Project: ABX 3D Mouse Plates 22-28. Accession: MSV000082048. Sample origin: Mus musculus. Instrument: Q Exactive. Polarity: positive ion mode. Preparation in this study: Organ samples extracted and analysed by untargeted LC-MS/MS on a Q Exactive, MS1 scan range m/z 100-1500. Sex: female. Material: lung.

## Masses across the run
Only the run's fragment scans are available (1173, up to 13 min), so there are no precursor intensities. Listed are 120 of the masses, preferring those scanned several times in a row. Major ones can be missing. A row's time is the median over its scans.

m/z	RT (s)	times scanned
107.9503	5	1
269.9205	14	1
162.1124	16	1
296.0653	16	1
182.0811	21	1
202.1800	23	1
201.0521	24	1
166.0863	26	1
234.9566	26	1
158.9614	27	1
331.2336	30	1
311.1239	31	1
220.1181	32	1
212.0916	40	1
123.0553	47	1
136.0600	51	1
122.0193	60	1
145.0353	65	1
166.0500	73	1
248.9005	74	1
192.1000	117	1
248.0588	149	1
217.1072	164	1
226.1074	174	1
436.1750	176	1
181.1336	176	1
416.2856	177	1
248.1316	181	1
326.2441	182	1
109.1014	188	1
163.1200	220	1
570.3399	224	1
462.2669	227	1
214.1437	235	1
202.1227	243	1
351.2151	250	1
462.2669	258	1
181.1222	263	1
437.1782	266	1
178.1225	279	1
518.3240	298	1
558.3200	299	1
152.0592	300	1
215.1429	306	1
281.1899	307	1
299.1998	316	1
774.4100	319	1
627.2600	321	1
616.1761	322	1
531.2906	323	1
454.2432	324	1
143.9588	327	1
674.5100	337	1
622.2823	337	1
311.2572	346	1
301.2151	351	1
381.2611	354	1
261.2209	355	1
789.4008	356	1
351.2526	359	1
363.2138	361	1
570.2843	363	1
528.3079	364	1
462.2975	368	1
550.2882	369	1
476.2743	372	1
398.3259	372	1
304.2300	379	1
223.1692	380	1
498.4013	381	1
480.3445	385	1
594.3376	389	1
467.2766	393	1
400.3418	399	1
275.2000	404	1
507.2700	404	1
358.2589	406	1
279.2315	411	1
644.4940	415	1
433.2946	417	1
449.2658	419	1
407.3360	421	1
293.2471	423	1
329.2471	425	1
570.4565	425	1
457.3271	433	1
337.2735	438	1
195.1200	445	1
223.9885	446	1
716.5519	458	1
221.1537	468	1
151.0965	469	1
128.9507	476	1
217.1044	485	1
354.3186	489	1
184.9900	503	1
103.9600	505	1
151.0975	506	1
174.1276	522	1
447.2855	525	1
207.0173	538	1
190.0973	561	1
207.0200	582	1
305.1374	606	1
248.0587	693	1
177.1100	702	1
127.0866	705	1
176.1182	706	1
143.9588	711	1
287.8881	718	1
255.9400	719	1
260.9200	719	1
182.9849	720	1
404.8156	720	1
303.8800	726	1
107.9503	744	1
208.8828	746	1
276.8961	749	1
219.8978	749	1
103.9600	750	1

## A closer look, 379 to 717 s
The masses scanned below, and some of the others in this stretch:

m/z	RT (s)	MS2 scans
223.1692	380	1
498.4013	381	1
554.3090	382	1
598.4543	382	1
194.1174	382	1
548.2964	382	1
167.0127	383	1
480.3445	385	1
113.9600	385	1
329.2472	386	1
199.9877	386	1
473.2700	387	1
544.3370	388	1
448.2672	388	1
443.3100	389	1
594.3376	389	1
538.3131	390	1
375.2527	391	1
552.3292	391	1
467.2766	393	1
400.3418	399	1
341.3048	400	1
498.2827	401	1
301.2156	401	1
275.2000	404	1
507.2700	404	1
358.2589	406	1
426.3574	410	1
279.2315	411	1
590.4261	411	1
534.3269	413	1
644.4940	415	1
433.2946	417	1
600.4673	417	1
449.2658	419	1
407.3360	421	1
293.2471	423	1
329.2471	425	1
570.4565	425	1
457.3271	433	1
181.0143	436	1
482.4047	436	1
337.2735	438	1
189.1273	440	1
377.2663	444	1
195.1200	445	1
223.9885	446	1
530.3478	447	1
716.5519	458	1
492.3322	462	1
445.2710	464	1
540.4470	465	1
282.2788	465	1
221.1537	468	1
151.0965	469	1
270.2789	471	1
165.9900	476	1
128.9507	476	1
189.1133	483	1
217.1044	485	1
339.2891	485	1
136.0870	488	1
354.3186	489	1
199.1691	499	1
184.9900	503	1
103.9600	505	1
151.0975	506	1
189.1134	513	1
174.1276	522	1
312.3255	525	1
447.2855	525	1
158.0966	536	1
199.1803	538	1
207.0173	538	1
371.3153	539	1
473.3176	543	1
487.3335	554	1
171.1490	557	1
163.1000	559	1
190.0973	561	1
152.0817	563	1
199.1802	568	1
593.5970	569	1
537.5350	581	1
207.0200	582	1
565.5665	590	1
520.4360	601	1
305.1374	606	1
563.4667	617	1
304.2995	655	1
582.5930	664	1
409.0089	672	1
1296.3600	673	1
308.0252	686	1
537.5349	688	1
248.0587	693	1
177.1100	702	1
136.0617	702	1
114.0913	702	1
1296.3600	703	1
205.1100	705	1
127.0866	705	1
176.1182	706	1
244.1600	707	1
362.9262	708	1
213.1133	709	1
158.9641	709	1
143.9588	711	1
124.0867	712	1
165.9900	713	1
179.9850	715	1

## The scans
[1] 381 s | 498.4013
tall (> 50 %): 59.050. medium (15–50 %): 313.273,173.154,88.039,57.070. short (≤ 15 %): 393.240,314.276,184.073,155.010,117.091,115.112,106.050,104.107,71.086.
Tentative composition C25H56NO8+. Confidence 0.90. Likely class: Organooxygen compounds. A better scan would help confirm this.

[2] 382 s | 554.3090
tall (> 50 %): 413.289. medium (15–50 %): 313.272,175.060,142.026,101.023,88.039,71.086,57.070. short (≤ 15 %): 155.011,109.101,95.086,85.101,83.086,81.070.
Losses from the precursor: C2H8NO4P to 413.289. Fragments: 413.289 C23H41O6+, 142.026 C2H9NO4P+. Probably PE 20:1;O2, C25H48NO10P, as [M+H]+. Confidence 0.81.

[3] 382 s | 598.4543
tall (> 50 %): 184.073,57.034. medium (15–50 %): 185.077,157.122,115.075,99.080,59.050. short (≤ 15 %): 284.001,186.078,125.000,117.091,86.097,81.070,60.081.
Fragments with one fitting formula: 157.122 C9H17O2+, 115.075 C6H11O2+, 99.080 C6H11O+, 59.050 C3H7O+, 57.034 C3H5O+.

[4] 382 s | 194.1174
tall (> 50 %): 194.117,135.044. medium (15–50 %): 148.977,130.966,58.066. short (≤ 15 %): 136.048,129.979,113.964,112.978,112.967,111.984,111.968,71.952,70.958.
Losses from the precursor: C3H9N to 135.044. Assigned ions: 135.044 C8H7O2+, 58.066 C3H8N+. Tentatively (4-carboxyphenyl)methyl-trimethylazanium, C[N+](C)(C)Cc1ccc(C(=O)O)cc1 (C11H16NO2, [M]+).

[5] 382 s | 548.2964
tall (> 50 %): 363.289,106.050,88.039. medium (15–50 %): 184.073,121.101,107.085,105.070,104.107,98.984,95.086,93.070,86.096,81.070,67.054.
Assigned product ions: 363.289 C23H39O3+, 106.050 C3H8NO3+, 88.039 C3H6NO2+. A weak lead: LPS 20:3, C26H46NO9P, [M+H]+. Confidence 0.52.

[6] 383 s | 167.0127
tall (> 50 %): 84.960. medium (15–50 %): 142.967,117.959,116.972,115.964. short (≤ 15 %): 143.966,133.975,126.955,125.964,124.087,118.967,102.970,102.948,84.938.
Reads as inorganic or metal-containing ion. Confidence 0.80.

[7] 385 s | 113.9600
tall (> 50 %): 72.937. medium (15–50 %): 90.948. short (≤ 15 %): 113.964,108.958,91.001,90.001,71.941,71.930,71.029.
Reads as inorganic or metal-containing ion. Confidence 0.80.

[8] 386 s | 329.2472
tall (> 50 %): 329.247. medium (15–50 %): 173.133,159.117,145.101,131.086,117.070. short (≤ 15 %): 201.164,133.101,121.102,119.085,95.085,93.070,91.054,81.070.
Assigned product ions: 173.133 C13H17+, 159.117 C12H15+, 145.101 C11H13+, 131.086 C10H11+, 117.070 C9H9+, 93.070 C7H9+. Probably FA 22:5;O, C22H34O3, as [M+H-H2O]+. Confidence 0.84.

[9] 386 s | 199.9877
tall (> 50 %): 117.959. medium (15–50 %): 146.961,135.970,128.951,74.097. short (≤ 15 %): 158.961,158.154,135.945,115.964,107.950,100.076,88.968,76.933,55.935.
Reads as inorganic or metal-containing ion. Confidence 0.80.

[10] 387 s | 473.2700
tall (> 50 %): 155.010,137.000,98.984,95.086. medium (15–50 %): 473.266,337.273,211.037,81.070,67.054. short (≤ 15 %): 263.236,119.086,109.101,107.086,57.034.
Fragments with one fitting formula: 119.086 C9H11+, 95.086 C7H11+, 81.070 C6H9+, 67.054 C5H7+, 57.034 C3H5O+.

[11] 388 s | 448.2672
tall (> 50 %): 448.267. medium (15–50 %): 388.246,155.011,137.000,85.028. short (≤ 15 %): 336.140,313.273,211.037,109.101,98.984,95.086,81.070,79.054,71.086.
Losses from the precursor: C2H4O2 to 388.246. Tentative composition C23H39NNaO6+. A better scan would help confirm this. Confidence 0.78.

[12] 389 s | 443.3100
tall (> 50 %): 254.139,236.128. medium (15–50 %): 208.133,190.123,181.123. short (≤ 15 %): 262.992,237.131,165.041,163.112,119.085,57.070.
Tentative composition C23H43N2O6+. This ion alone may not settle the call. Confidence 0.59.

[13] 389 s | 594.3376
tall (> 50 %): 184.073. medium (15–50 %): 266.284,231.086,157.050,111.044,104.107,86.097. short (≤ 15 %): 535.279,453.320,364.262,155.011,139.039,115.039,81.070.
Losses from the precursor: C2H8NO4P to 453.320. Tentative composition C28H53NO10P+. A better scan would help confirm this. Confidence 0.80.

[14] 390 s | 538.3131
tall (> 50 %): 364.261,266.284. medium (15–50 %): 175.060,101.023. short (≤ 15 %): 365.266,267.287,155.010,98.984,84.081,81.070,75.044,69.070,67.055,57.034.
Assigned product ions: 364.261 C18H39NO4P+, 266.284 C18H36N+, 175.060 C7H11O5+. A weak lead: PE O-20:2;O2, C25H48NO9P, [M+H]+. Confidence 0.75.

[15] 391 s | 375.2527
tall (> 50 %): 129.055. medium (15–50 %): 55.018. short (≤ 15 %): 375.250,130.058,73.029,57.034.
Tentative composition C23H35O4+. A better scan would help confirm this. Confidence 0.79.

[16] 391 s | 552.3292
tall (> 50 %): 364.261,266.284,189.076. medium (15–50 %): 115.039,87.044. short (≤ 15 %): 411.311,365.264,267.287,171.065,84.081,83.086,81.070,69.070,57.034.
Peaks explained: 364.261 C18H39NO4P+, 189.076 C8H13O5+. Tentative composition C26H51NO9P+. Confidence 0.58.

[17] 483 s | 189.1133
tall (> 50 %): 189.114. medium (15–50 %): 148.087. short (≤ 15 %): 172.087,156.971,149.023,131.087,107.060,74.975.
Fragment formulas: 172.087 C10H10N3+, 148.087 C8H10N3+, 107.060 C6H7N2+. The ion is C10H13N4+. Confidence 1.00.

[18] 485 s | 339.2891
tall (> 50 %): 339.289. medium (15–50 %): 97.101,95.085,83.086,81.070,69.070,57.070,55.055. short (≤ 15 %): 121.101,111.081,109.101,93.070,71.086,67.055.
Fragment formulas: 83.086 C6H11+, 69.070 C5H9+. C21H39O3+; most likely C21H40O4 as [M+H-H2O]+. No structure assigned. Confidence 0.97. Likely class: Glycerolipids.

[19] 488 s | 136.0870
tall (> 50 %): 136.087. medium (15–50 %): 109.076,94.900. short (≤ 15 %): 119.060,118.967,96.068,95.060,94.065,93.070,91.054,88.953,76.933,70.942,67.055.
Fragments: 119.060 C7H7N2+, 109.076 C6H9N2+, 95.060 C5H7N2+, 94.065 C6H8N+, 67.055 C5H7+. The ion is C7H10N3+. Confidence 1.00.

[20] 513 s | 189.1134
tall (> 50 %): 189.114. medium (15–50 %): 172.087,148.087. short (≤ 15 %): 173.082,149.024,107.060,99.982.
Fragment formulas: 172.087 C10H10N3+, 148.087 C8H10N3+. The ion is C10H13N4+. Confidence 1.00.

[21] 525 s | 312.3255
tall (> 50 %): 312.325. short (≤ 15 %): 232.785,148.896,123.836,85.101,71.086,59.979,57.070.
Fragment formulas: 85.101 C6H13+, 71.086 C5H11+, 57.070 C4H9+. The ion is C20H42NO+. Confidence 1.00.

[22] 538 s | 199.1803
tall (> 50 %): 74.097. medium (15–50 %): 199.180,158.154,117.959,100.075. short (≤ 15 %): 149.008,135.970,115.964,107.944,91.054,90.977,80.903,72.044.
Peaks explained: 158.154 C9H20NO+, 100.075 C5H10NO+, 74.097 C4H12N+. C11H23N2O+; most likely C11H22N2O as [M+H]+. No structure assigned. Confidence 0.94. Likely class: Organic carbonic acids and derivatives.
Possible structures for C11H22N2O [M+H]+ (probability):
3-cyclohexyl-1,1-diethylurea, CCN(CC)C(=O)NC1CCCCC1, p=38%
other, p=62%

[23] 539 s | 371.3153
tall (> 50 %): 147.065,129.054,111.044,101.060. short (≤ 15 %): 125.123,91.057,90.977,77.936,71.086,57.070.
Fragment formulas: 129.054 C6H9O3+, 111.044 C6H7O2+. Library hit: Di(2-ethylhexyl) adipate; C22H42O4; [M+H]+; CCCCC(CC)COC(=O)CCCCC(=O)OCC(CC)CCCC. Compound class: Lipids and lipid-like molecules > Fatty Acyls.

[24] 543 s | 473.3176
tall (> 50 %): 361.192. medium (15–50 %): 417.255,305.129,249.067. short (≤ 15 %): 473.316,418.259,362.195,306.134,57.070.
Fragments: 417.255 C25H38O3P+, 361.192 C21H30O3P+, 305.129 C17H22O3P+. C29H46O3P+; most likely C29H45O3P as [M+H]+. No structure assigned. Confidence 0.94. Likely class: Benzene and substituted derivatives.
Possible structures for C29H45O3P [M+H]+ (probability):
CC(C)(C)c1ccc(OP(C)(=O)Oc2ccc(C(C)(C)C)cc2C(C)(C)C)c(C(C)(C)C)c1, p=25%
bis(2,4-ditert-butylphenyl) methyl phosphite, COP(Oc1ccc(C(C)(C)C)cc1C(C)(C)C)Oc1ccc(C(C)(C)C)cc1C(C)(C)C, p=14%
Cc1cc(C(C)(C)C)c(OP(O)Oc2ccc(C(C)(C)C)cc2C(C)(C)C)c(C(C)(C)C)c1, p=11%
other, p=50%

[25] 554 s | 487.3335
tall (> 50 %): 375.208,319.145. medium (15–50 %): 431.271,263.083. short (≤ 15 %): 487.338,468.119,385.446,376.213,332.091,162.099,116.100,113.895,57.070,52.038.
Fragments: 431.271 C26H40O3P+, 375.208 C22H32O3P+, 319.145 C18H24O3P+, 263.083 C14H16O3P+. C30H48O3P+; most likely C30H47O3P as [M+H]+. No structure assigned. Confidence 0.97. Likely class: Benzene and substituted derivatives.
Possible structures for C30H47O3P [M+H]+ (probability):
CCP(=O)(Oc1ccc(C(C)(C)C)cc1C(C)(C)C)Oc1ccc(C(C)(C)C)cc1C(C)(C)C (in silico), p=8%
bis(2,4-ditert-butyl-6-methylphenyl) hydrogen phosphite, Cc1cc(C(C)(C)C)cc(C(C)(C)C)c1OP(O)Oc1c(C)cc(C(C)(C)C)cc1C(C)(C)C, p=6%
bis(2,4-ditert-butylphenyl) ethyl phosphite, CCOP(Oc1ccc(C(C)(C)C)cc1C(C)(C)C)Oc1ccc(C(C)(C)C)cc1C(C)(C)C, p=4%
bis(2,6-ditert-butyl-4-methylphenyl) hydrogen phosphite, Cc1cc(C(C)(C)C)c(OP(O)Oc2c(C(C)(C)C)cc(C)cc2C(C)(C)C)c(C(C)(C)C)c1, p=4%
other, p=78%

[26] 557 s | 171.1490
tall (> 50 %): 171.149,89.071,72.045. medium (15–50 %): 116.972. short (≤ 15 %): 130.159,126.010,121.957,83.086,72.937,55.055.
C9H19N2O+; most likely C9H18N2O as [M+H]+. No structure assigned. Confidence 0.94.
Possible structures for C9H18N2O [M+H]+ (probability):
3-Cyclohexyl-1,1-dimethylurea, CN(C)C(=O)NC1CCCCC1, p=26%
other, p=74%

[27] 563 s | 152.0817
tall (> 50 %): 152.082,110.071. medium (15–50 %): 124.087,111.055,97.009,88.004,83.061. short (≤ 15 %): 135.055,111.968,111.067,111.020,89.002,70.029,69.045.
Fragments: 135.055 C7H7N2O+, 124.087 C6H10N3+, 111.055 C5H7N2O+, 110.071 C5H8N3+, 83.061 C4H7N2+, 70.029 C3H4NO+. The ion is C7H10N3O+. Confidence 1.00.

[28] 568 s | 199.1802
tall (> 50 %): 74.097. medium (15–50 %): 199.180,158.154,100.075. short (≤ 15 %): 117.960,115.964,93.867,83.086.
Peaks explained: 158.154 C9H20NO+, 100.075 C5H10NO+, 74.097 C4H12N+. C11H23N2O+; most likely C11H22N2O as [M+H]+. No structure assigned. Confidence 0.98. Likely class: Organic carbonic acids and derivatives.
Possible structures for C11H22N2O [M+H]+ (probability):
3-cyclohexyl-1,1-diethylurea, CCN(CC)C(=O)NC1CCCCC1, p=35%
other, p=65%

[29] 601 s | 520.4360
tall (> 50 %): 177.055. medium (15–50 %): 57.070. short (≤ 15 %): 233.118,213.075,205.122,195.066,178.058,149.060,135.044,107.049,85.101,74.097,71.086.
Assigned ions: 177.055 C10H9O3+, 57.070 C4H9+. C32H58NO4+; most likely C32H54O4 as [M+NH4]+. No structure assigned. Confidence 0.98.

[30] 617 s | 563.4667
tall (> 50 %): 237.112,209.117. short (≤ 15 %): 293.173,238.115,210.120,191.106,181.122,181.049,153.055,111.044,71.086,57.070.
Peaks explained: 237.112 C13H17O4+, 209.117 C12H17O3+, 153.055 C8H9O3+. The ion is C35H63O5+. Confidence 0.98.

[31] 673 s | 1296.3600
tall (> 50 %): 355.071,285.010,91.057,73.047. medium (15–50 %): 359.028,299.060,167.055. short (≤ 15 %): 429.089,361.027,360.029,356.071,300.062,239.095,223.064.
Reads as siloxane background ion. Confidence 0.95.

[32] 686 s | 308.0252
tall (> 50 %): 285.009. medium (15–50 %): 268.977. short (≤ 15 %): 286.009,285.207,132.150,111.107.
Reads as siloxane background ion. Confidence 0.95.

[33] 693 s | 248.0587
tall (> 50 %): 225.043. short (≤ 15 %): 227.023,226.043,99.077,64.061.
Reads as siloxane background ion. Confidence 0.95.

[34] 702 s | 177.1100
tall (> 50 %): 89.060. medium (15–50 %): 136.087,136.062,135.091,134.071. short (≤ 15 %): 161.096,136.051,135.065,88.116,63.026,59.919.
The ion at 89.060 would be the monomer if this is a proton-bound dimer.

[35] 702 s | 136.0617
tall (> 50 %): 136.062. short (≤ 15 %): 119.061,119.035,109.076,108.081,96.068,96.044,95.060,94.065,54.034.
Fragment formulas: 119.035 C5H3N4+, 54.034 C3H4N+. The ion is C5H6N5+.

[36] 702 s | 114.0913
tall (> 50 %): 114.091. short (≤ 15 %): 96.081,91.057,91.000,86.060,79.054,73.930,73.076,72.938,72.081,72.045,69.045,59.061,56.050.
Losses from the precursor: H2O to 96.081, C2H4 to 86.060, C2H2O to 72.081, C3H6 to 72.045. Fragment formulas: 96.081 C6H10N+, 86.060 C4H8NO+, 72.081 C4H10N+. The ion is C6H12NO+.

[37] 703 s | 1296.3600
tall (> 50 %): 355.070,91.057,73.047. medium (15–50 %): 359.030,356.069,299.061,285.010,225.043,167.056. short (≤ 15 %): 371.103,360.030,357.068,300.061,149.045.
Reads as siloxane background ion. Confidence 0.95.

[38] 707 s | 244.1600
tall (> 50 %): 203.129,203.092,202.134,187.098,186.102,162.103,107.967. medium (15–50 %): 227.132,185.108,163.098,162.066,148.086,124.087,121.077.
Fragments with one fitting formula: 124.087 C6H10N3+.

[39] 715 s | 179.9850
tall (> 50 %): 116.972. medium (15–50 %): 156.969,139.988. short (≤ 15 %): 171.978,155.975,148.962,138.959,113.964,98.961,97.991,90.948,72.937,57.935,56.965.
Reads as iron adduct ion (FeC5H6N3O+). Confidence 0.97.

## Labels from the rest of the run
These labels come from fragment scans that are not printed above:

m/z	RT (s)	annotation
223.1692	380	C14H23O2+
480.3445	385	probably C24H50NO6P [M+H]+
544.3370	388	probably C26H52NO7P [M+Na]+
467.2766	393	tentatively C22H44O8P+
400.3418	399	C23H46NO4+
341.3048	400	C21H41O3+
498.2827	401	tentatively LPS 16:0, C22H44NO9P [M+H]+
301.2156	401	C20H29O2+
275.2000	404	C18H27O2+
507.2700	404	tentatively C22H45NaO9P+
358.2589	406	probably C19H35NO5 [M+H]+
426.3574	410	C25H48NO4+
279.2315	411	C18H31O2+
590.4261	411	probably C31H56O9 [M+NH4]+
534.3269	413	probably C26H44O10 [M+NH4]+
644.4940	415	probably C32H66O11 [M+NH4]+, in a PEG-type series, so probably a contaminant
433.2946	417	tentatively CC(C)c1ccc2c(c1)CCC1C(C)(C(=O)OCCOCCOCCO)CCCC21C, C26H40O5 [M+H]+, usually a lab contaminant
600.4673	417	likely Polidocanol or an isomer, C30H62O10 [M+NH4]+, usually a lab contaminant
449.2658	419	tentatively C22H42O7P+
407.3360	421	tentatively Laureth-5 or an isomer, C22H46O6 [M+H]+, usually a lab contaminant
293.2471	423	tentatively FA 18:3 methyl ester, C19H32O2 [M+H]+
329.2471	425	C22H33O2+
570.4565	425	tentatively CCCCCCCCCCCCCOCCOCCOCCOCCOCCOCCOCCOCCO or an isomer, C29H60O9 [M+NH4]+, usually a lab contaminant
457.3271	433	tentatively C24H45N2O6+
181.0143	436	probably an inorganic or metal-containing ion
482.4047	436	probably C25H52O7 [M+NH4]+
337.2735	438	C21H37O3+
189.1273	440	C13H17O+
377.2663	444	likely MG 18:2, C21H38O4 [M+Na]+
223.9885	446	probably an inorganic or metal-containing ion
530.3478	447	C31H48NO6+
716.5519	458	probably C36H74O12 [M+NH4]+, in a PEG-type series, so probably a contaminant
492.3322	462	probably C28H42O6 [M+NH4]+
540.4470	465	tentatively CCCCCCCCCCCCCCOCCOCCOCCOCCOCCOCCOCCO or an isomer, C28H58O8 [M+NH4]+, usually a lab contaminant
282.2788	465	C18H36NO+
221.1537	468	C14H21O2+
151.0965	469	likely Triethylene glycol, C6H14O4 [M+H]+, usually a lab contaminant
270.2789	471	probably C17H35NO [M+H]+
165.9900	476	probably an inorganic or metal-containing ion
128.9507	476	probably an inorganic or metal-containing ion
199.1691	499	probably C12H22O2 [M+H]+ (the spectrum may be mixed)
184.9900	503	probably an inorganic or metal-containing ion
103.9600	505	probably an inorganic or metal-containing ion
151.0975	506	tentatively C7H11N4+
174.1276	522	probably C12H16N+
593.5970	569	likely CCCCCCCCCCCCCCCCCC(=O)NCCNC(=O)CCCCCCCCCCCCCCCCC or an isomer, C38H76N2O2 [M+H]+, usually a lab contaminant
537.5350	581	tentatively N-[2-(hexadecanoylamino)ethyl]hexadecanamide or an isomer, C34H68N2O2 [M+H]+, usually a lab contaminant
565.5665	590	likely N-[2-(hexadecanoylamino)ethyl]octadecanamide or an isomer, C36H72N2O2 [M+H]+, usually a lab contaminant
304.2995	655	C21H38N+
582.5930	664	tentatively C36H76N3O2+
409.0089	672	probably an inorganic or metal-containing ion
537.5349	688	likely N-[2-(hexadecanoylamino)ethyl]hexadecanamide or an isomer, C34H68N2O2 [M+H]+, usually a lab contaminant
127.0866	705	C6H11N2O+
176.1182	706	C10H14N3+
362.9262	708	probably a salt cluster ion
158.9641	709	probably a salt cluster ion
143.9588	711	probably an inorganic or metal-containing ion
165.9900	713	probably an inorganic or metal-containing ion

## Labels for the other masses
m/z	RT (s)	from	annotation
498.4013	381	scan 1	tentatively C25H56NO8+
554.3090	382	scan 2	likely PE 20:1;O2, C25H48NO10P [M+H]+
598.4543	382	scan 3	unknown
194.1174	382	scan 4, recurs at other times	tentatively (4-carboxyphenyl)methyl-trimethylazanium, C11H16NO2 [M]+, usually a lab contaminant (perhaps background, or a peak's tail)
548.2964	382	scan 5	tentatively LPS 20:3, C26H46NO9P [M+H]+
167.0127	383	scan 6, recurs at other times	probably an inorganic or metal-containing ion (perhaps background, or a peak's tail)
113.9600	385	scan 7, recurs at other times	probably an inorganic or metal-containing ion (perhaps background, or a peak's tail)
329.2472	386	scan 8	likely FA 22:5;O, C22H34O3 [M+H-H2O]+
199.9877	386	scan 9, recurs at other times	probably an inorganic or metal-containing ion (perhaps background, or a peak's tail)
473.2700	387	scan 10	unknown
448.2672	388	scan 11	tentatively C23H39NNaO6+
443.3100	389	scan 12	tentatively C23H43N2O6+
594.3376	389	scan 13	tentatively C28H53NO10P+
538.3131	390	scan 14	tentatively PE O-20:2;O2, C25H48NO9P [M+H]+
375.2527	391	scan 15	tentatively C23H35O4+
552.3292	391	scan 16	tentatively C26H51NO9P+
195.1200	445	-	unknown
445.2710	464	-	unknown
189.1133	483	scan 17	C10H13N4+
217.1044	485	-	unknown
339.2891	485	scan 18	probably C21H40O4 [M+H-H2O]+
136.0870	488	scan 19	C7H10N3+
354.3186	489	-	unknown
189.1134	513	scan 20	C10H13N4+
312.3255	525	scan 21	C20H42NO+
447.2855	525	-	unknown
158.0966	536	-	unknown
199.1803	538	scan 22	probably C11H22N2O [M+H]+
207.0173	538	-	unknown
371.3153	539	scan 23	putatively Di(2-ethylhexyl) adipate, C22H42O4 [M+H]+, usually a lab contaminant
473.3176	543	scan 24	probably C29H45O3P [M+H]+
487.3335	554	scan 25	probably C30H47O3P [M+H]+
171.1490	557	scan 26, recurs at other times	probably C9H18N2O [M+H]+ (perhaps background, or a peak's tail)
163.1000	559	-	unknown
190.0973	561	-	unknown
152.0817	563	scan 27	C7H10N3O+
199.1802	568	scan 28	probably C11H22N2O [M+H]+
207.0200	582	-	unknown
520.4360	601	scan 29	probably C32H54O4 [M+NH4]+
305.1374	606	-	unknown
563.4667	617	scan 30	C35H63O5+
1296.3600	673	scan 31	probably a siloxane background ion
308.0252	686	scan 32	probably a siloxane background ion
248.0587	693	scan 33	probably a siloxane background ion
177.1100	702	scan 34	unknown
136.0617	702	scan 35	probably C5H6N5+
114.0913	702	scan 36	probably C6H12NO+
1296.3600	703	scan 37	probably a siloxane background ion
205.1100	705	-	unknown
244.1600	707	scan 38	unknown
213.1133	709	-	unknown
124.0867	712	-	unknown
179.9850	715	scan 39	probably an iron adduct ion